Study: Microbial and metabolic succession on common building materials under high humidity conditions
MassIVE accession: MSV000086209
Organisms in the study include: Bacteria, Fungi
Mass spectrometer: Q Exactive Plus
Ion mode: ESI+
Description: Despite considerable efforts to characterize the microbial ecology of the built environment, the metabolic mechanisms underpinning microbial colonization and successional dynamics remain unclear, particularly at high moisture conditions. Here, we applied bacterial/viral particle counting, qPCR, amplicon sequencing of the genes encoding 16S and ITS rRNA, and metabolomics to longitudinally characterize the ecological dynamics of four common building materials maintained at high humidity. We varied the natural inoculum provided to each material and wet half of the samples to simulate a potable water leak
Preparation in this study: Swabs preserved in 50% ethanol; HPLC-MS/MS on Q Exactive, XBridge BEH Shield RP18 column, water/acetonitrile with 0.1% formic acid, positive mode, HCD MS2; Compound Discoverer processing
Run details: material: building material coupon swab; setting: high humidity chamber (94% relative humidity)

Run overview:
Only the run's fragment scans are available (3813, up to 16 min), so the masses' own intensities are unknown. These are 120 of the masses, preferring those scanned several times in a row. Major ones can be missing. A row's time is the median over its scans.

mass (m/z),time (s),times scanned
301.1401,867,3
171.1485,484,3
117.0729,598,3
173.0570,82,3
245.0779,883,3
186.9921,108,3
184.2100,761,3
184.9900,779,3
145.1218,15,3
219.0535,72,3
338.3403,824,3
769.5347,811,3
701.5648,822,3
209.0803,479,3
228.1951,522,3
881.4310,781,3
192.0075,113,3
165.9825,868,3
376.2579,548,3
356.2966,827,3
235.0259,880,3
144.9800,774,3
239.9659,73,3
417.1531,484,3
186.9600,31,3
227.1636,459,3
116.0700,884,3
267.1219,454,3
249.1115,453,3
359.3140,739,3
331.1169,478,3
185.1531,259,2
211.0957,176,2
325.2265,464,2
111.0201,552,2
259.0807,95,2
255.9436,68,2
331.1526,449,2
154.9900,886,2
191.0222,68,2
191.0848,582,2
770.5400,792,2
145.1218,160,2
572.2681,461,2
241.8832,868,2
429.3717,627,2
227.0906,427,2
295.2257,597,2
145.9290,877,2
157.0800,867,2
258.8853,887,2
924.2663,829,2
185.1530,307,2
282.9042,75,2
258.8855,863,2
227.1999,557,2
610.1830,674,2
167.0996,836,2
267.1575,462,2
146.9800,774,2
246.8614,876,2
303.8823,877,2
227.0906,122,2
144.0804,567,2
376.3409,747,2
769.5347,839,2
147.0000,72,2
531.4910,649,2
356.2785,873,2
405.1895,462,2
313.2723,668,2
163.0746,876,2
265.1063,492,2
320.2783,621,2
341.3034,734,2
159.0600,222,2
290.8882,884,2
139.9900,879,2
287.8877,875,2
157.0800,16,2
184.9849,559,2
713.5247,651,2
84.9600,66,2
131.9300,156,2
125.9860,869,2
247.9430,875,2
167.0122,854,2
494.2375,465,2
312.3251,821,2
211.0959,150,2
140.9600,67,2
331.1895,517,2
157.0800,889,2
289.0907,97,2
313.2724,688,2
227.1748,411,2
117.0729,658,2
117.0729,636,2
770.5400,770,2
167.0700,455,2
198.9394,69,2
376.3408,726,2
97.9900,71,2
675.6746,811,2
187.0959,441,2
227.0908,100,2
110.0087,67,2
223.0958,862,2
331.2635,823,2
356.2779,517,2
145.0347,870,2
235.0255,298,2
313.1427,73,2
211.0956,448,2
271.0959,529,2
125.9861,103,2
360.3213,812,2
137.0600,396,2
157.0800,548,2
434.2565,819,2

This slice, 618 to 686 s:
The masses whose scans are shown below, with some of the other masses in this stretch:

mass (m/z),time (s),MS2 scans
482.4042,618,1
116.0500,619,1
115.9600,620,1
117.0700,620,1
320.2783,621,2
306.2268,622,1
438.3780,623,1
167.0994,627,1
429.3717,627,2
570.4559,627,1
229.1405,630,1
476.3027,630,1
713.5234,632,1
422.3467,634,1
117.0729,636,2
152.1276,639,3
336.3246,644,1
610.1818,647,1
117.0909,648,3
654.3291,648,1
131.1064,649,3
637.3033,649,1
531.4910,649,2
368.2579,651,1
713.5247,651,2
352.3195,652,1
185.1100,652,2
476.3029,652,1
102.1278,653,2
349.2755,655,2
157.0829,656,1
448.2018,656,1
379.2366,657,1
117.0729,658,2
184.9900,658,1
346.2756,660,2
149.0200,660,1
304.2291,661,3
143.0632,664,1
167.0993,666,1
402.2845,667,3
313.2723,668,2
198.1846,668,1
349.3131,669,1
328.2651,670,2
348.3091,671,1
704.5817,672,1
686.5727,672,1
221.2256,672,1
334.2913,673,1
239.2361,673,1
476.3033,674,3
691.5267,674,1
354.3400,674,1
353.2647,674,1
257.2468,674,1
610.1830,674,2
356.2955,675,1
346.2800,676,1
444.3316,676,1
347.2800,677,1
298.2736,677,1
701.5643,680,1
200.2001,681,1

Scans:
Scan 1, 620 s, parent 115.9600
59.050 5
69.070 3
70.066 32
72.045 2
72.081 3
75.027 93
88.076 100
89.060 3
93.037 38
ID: No confident match or formula.

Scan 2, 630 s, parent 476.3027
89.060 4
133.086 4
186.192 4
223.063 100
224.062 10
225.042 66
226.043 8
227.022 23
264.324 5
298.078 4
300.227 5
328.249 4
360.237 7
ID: Reads as siloxane background ion.

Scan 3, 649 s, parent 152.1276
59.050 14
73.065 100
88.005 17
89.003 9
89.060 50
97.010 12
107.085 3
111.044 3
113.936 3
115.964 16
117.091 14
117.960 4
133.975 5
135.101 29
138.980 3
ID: [M+NH4]+ of C6H14O3; best candidate, uncertain: 2-(2-Ethoxyethoxy)ethanol, CCOCCOCCO. Class: Organooxygen compounds.
Candidates for C6H14O3 [M+NH4]+, with the chance of each: 2-(2-Ethoxyethoxy)ethanol, CCOCCOCCO (64%) | other (36%)
Peak assignments: 59.050 C3H7O+ | 73.065 C4H9O+ | 89.060 C4H9O2+ | 117.091 C6H13O2+ (H2O + NH3 lost) | 135.101 C6H15O3+ (NH3 lost)

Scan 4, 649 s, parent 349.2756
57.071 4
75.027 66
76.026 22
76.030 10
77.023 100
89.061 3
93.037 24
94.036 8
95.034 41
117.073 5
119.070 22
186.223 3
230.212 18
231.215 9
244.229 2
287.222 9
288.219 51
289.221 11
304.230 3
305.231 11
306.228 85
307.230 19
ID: Small ions: 119.070 C5H11O3+, 77.023 C2H5O3+.

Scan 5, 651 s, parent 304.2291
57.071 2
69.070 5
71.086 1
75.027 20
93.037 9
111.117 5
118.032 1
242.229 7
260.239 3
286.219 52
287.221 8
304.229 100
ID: Ranked ion formulas (unconfirmed): C16H34NO2S+, score 0.39. Losses from the precursor: H2O to 286.219. Small ions: 111.117 C8H15+, 69.070 C5H9+.

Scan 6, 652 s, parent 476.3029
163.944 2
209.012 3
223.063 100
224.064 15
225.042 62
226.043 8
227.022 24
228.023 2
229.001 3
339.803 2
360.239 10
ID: Reads as siloxane background ion.

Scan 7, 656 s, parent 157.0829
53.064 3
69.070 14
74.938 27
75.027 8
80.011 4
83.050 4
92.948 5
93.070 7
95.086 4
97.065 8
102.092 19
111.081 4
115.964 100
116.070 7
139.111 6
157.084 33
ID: Ion formula C6H14NaO3+; adduct and structure open. Another ion of the same compound would help confirm this. Much of the strong signal is not assigned to this ion.

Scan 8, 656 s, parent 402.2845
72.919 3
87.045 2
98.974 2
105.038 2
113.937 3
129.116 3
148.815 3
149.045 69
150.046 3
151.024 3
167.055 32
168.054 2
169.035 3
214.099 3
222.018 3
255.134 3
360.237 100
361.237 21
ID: Reads as siloxane background ion.

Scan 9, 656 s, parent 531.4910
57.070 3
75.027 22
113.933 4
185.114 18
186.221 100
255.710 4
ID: Ranked ion formulas (unconfirmed): C31H67N2O2S+, score 0.15.

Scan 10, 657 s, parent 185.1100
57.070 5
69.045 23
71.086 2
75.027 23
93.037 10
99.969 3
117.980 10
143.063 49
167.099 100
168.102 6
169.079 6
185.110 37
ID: Losses from the precursor: H2O to 167.099, C3H6 to 143.063. Small ions: 69.045 C3H5N2+.

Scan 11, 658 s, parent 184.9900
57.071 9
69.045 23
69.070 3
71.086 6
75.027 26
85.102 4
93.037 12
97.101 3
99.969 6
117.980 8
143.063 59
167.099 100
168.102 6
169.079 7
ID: Unassigned.

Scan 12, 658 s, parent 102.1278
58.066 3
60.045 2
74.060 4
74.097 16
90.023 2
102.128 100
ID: Likely Triethylamine, CCN(CC)CC (C6H15N, [M+H]+). Class: Organonitrogen compounds.
Candidates for C6H15N [M+H]+, with the chance of each: Triethylamine, CCN(CC)CC (80%) | other (20%)
Peak assignments: 58.066 C3H8N+ (C3H8 lost) | 74.097 C4H12N+ (C2H4 lost) | 102.128 precursor

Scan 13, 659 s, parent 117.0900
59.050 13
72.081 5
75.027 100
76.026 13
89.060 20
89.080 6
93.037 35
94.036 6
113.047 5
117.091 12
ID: Ion formula C6H13O2+; adduct and structure open. This scan alone may not settle the call. Much of the strong signal is not assigned to this ion.

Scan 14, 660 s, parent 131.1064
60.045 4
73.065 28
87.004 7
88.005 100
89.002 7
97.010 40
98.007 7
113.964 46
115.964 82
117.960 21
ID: Likely formula C7H14O2 ([M+H]+, ion C7H15O2+). Much of the strong signal is not assigned to this ion.

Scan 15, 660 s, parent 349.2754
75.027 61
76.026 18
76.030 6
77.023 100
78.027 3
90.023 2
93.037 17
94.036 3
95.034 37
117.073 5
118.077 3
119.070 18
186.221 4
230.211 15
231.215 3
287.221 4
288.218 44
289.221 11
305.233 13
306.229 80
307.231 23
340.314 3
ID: Small ions: 119.070 C5H11O3+, 77.023 C2H5O3+.

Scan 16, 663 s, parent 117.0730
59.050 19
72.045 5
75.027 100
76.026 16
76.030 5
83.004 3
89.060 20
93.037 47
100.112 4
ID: Ion formula C6H13S+; adduct and structure open. This scan alone may not settle the call. Much of the strong signal is not assigned to this ion.

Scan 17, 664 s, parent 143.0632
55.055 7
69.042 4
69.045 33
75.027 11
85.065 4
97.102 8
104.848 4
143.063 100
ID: Likely formula C6H10N2S ([M+H]+, ion C6H11N2S+). Class: Azoles.
Candidates for C6H10N2S [M+H]+, with the chance of each: 3-imidazol-1-ylpropane-1-thiol, SCCCn1ccnc1 (29%) | other (71%)
Peak assignments: 55.055 C4H7+ (C2H4N2S lost) | 69.045 C3H5N2+ (C3H6S lost) | 75.027 C3H7S+ (C3H4N2 lost) | 143.063 precursor

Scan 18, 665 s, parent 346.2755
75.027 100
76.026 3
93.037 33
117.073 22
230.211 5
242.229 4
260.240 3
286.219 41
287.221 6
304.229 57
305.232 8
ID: Ranked ion formulas (unconfirmed): C19H40NO2S+, score 0.09. Losses from the precursor: C3H6 to 304.229.

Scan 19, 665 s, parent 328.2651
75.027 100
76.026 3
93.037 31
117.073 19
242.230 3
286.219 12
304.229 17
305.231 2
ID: Ranked ion formulas (unconfirmed): C19H38NOS+, score 0.14. Losses from the precursor: C3H6 to 286.219.

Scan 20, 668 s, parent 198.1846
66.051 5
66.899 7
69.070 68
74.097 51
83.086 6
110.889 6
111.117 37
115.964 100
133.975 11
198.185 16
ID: Likely formula C12H23NO ([M+H]+, ion C12H24NO+).
Candidates for C12H23NO [M+H]+, with the chance of each: Azacyclotridecan-2-one, O=C1CCCCCCCCCCCN1 (44%) | 2-cyclohexyl-N,N-diethylacetamide, CCN(CC)C(=O)CC1CCCCC1 (5%) | other (51%)
Peak assignments: 69.070 C5H9+ (C7H15NO lost) | 74.097 C4H12N+ (C8H12O lost) | 83.086 C6H11+ (C6H13NO lost) | 111.117 C8H15+ (C4H9NO lost) | 198.185 precursor

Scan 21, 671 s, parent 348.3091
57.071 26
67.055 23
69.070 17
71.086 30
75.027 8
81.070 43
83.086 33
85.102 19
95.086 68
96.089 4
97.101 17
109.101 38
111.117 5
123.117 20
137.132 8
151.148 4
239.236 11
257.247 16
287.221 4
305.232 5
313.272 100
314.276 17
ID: [M+NH4]+ of C19H38O4. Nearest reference: MG 16:0; the fit is partial.
Peak assignments: 71.086 C5H11+ | 81.070 C6H9+ | 83.086 C6H11+ | 85.102 C6H13+ | 95.086 C7H11+ | 97.101 C7H13+ | 109.101 C8H13+ | 111.117 C8H15+ | 123.117 C9H15+ | 137.132 C10H17+ | 151.148 C11H19+ | 239.236 C16H31O+ | 257.247 C16H33O2+ (C3H9NO2 lost) | 313.272 C19H37O3+ (H2O + NH3 lost)

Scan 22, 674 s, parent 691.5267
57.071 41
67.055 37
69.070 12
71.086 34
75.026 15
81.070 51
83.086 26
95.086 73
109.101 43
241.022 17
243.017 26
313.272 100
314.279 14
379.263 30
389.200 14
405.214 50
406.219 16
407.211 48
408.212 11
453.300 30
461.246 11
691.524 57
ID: Likely formula C38H75O8P ([M+H]+, ion C38H76O8P+). Class: Glycerophospholipids.
Candidates for C38H75O8P [M+H]+, with the chance of each: CCCCCCCCCCCCCCCC(=O)OCC(COP(=O)(O)OCCC)OC(=O)CCCCCCCCCCCCCCC (21%) | CCCCCCCCCCCCCCCCCC(=O)OC(COC(=O)CCCCCCCCCCCCCCC)COP(=O)(O)OC (5%) | CCCCCCCCCCCCCCCCC(=O)OC(COC(=O)CCCCCCCCCCCCCCC)COP(=O)(O)OCC (4%) | other (70%)
Peak assignments: 57.071 C4H9+ | 67.055 C5H7+ | 69.070 C5H9+ | 71.086 C5H11+ | 81.070 C6H9+ | 83.086 C6H11+ | 95.086 C7H11+ | 109.101 C8H13+ | 313.272 C19H37O3+ | 379.263 C26H35O2+ | 453.300 C22H46O7P+ | 691.524 precursor

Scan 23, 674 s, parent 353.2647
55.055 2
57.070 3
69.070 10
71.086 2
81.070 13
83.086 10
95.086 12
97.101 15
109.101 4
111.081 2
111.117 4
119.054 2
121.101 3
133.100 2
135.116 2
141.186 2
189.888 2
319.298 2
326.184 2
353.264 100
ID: Comes out with scan 21, and the two masses fit one molecule, C19H38O4, as [M+NH4]+ there and [M+Na]+ here. So this ion is probably C19H38NaO4+.
Peak assignments: 55.055 C4H7+ | 57.070 C4H9+ | 69.070 C5H9+ | 71.086 C5H11+ | 81.070 C6H9+ | 83.086 C6H11+ | 95.086 C7H11+ | 97.101 C7H13+ | 109.101 C8H13+ | 111.081 C7H11O+ | 111.117 C8H15+ | 121.101 C9H13+ | 133.100 C10H13+ | 135.116 C10H15+ | 353.264 precursor

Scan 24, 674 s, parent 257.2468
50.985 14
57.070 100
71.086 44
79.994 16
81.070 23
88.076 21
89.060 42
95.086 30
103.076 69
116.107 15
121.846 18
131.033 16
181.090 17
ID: Likely formula C16H32O2 ([M+H]+, ion C16H33O2+).
Candidates for C16H32O2 [M+H]+, with the chance of each: Methyl pentadecanoate, CCCCCCCCCCCCCCC(=O)OC (28%) | Butyl laurate, CCCCCCCCCCCC(=O)OCCCC (9%) | Palmitic acid, CCCCCCCCCCCCCCCC(=O)O (9%) | other (54%)
Peak assignments: 57.070 C4H9+ | 71.086 C5H11+ (C11H22O2 lost) | 81.070 C6H9+ | 95.086 C7H11+ | 103.076 C5H11O2+ (C11H22 lost)

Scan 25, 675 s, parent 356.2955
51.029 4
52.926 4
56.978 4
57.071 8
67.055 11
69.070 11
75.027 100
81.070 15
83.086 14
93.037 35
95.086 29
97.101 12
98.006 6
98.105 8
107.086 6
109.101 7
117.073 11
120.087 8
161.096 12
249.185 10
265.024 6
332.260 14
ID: Ranked ion formulas (unconfirmed): C21H42NOS+, score 0.39. Small ions: 109.101 C8H13+, 107.086 C8H11+, 97.101 C7H13+, 95.086 C7H11+, 83.086 C6H11+, 81.070 C6H9+, 69.070 C5H9+, 67.055 C5H7+, 57.071 C4H9+.

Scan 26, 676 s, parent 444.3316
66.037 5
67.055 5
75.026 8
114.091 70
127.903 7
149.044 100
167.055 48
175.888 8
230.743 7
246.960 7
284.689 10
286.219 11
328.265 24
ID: Reads as siloxane background ion.

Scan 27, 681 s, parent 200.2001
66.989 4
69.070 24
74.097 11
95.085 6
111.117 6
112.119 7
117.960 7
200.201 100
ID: Likely formula C12H25NO ([M+H]+, ion C12H26NO+).
Peak assignments: 69.070 C5H9+ (C7H17NO lost) | 74.097 C4H12N+ (C8H14O lost) | 95.085 C7H11+ | 111.117 C8H15+ (C4H11NO lost) | 200.201 precursor

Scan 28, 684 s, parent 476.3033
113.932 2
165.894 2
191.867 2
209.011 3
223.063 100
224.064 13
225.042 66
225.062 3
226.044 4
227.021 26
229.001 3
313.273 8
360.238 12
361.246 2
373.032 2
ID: Reads as siloxane background ion.

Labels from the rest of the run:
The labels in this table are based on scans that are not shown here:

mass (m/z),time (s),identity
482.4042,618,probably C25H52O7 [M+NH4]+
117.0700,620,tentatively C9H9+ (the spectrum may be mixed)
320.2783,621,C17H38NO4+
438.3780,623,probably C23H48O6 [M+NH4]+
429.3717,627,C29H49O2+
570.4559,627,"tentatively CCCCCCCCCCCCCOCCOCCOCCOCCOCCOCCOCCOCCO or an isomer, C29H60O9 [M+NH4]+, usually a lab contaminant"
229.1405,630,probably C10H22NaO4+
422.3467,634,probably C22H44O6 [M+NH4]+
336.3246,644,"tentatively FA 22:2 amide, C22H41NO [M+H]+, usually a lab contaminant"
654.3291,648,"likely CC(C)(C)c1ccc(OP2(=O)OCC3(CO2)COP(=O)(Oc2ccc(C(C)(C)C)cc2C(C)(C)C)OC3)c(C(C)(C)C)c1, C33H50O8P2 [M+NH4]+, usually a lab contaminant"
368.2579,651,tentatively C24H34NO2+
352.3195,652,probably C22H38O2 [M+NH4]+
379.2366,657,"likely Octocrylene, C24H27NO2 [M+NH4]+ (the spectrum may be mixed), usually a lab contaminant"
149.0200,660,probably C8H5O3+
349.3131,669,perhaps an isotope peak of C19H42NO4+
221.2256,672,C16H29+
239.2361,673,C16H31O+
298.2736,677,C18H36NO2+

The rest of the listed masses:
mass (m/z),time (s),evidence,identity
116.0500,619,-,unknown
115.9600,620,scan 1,unknown
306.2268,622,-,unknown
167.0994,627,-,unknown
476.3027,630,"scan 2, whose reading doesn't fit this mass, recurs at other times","unknown (perhaps background, or a peak's tail)"
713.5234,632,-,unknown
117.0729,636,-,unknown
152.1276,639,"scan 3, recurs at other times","tentatively 2-(2-Ethoxyethoxy)ethanol, C6H14O3 [M+NH4]+, usually a lab contaminant (perhaps background, or a peak's tail)"
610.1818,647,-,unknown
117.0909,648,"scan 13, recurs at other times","probably C6H13O2+ (the spectrum may be mixed) (perhaps background, or a peak's tail)"
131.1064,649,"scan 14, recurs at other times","probably C7H14O2 [M+H]+ (the spectrum may be mixed) (perhaps background, or a peak's tail)"
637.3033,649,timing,"probably [M+H]+ of the molecule that gives 654.3291 (C33H50O8P2), usually a lab contaminant"
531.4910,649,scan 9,unknown
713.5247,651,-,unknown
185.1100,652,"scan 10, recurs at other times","unknown (perhaps background, or a peak's tail)"
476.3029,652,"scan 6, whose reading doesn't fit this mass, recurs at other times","unknown (perhaps background, or a peak's tail)"
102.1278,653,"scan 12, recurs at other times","likely Triethylamine, C6H15N [M+H]+, usually a lab contaminant (perhaps background, or a peak's tail)"
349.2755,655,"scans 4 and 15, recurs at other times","unknown (perhaps background, or a peak's tail)"
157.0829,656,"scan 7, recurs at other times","probably C6H14NaO3+ (the spectrum may be mixed) (perhaps background, or a peak's tail)"
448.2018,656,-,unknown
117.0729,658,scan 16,probably C6H13S+ (the spectrum may be mixed)
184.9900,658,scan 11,unknown
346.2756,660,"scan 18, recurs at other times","unknown (perhaps background, or a peak's tail)"
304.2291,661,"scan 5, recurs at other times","unknown (perhaps background, or a peak's tail)"
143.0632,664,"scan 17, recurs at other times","probably C6H10N2S [M+H]+ (perhaps background, or a peak's tail)"
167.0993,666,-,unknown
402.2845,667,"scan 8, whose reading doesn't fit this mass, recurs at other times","unknown (perhaps background, or a peak's tail)"
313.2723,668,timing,probably [M+H-H2O]+ of the molecule that gives 348.3091 (tentatively MG 16:0 or an isomer)
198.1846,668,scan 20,probably C12H23NO [M+H]+
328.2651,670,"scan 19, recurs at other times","unknown (perhaps background, or a peak's tail)"
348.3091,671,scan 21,"tentatively MG 16:0 or an isomer, C19H38O4 [M+NH4]+"
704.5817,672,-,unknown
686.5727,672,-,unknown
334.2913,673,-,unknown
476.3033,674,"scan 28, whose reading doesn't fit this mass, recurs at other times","unknown (perhaps background, or a peak's tail)"
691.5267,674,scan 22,probably C38H75O8P [M+H]+
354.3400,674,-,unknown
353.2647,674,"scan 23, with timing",probably [M+Na]+ of the molecule that gives 348.3091 (tentatively MG 16:0 or an isomer)
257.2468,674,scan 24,probably C16H32O2 [M+H]+
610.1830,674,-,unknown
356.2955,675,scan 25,unknown
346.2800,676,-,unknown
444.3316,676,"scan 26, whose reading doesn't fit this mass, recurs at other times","unknown (perhaps background, or a peak's tail)"
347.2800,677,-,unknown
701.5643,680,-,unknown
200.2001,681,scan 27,probably C12H25NO [M+H]+

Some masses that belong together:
- At 648 s, 2 masses probably come from one molecule, likely CC(C)(C)c1ccc(OP2(=O)OCC3(CO2)COP(=O)(Oc2ccc(C(C)(C)C)cc2C(C)(C)C)OC3)c(C(C)(C)C)c1 (C33H50O8P2), usually a lab contaminant: 654.3291 [M+NH4]+ and 637.3033 [M+H]+.
- At 671 s, 3 masses probably come from one molecule, tentatively MG 16:0 or an isomer (C19H38O4): 348.3091 [M+NH4]+, 353.2647 [M+Na]+ and 313.2723 [M+H-H2O]+.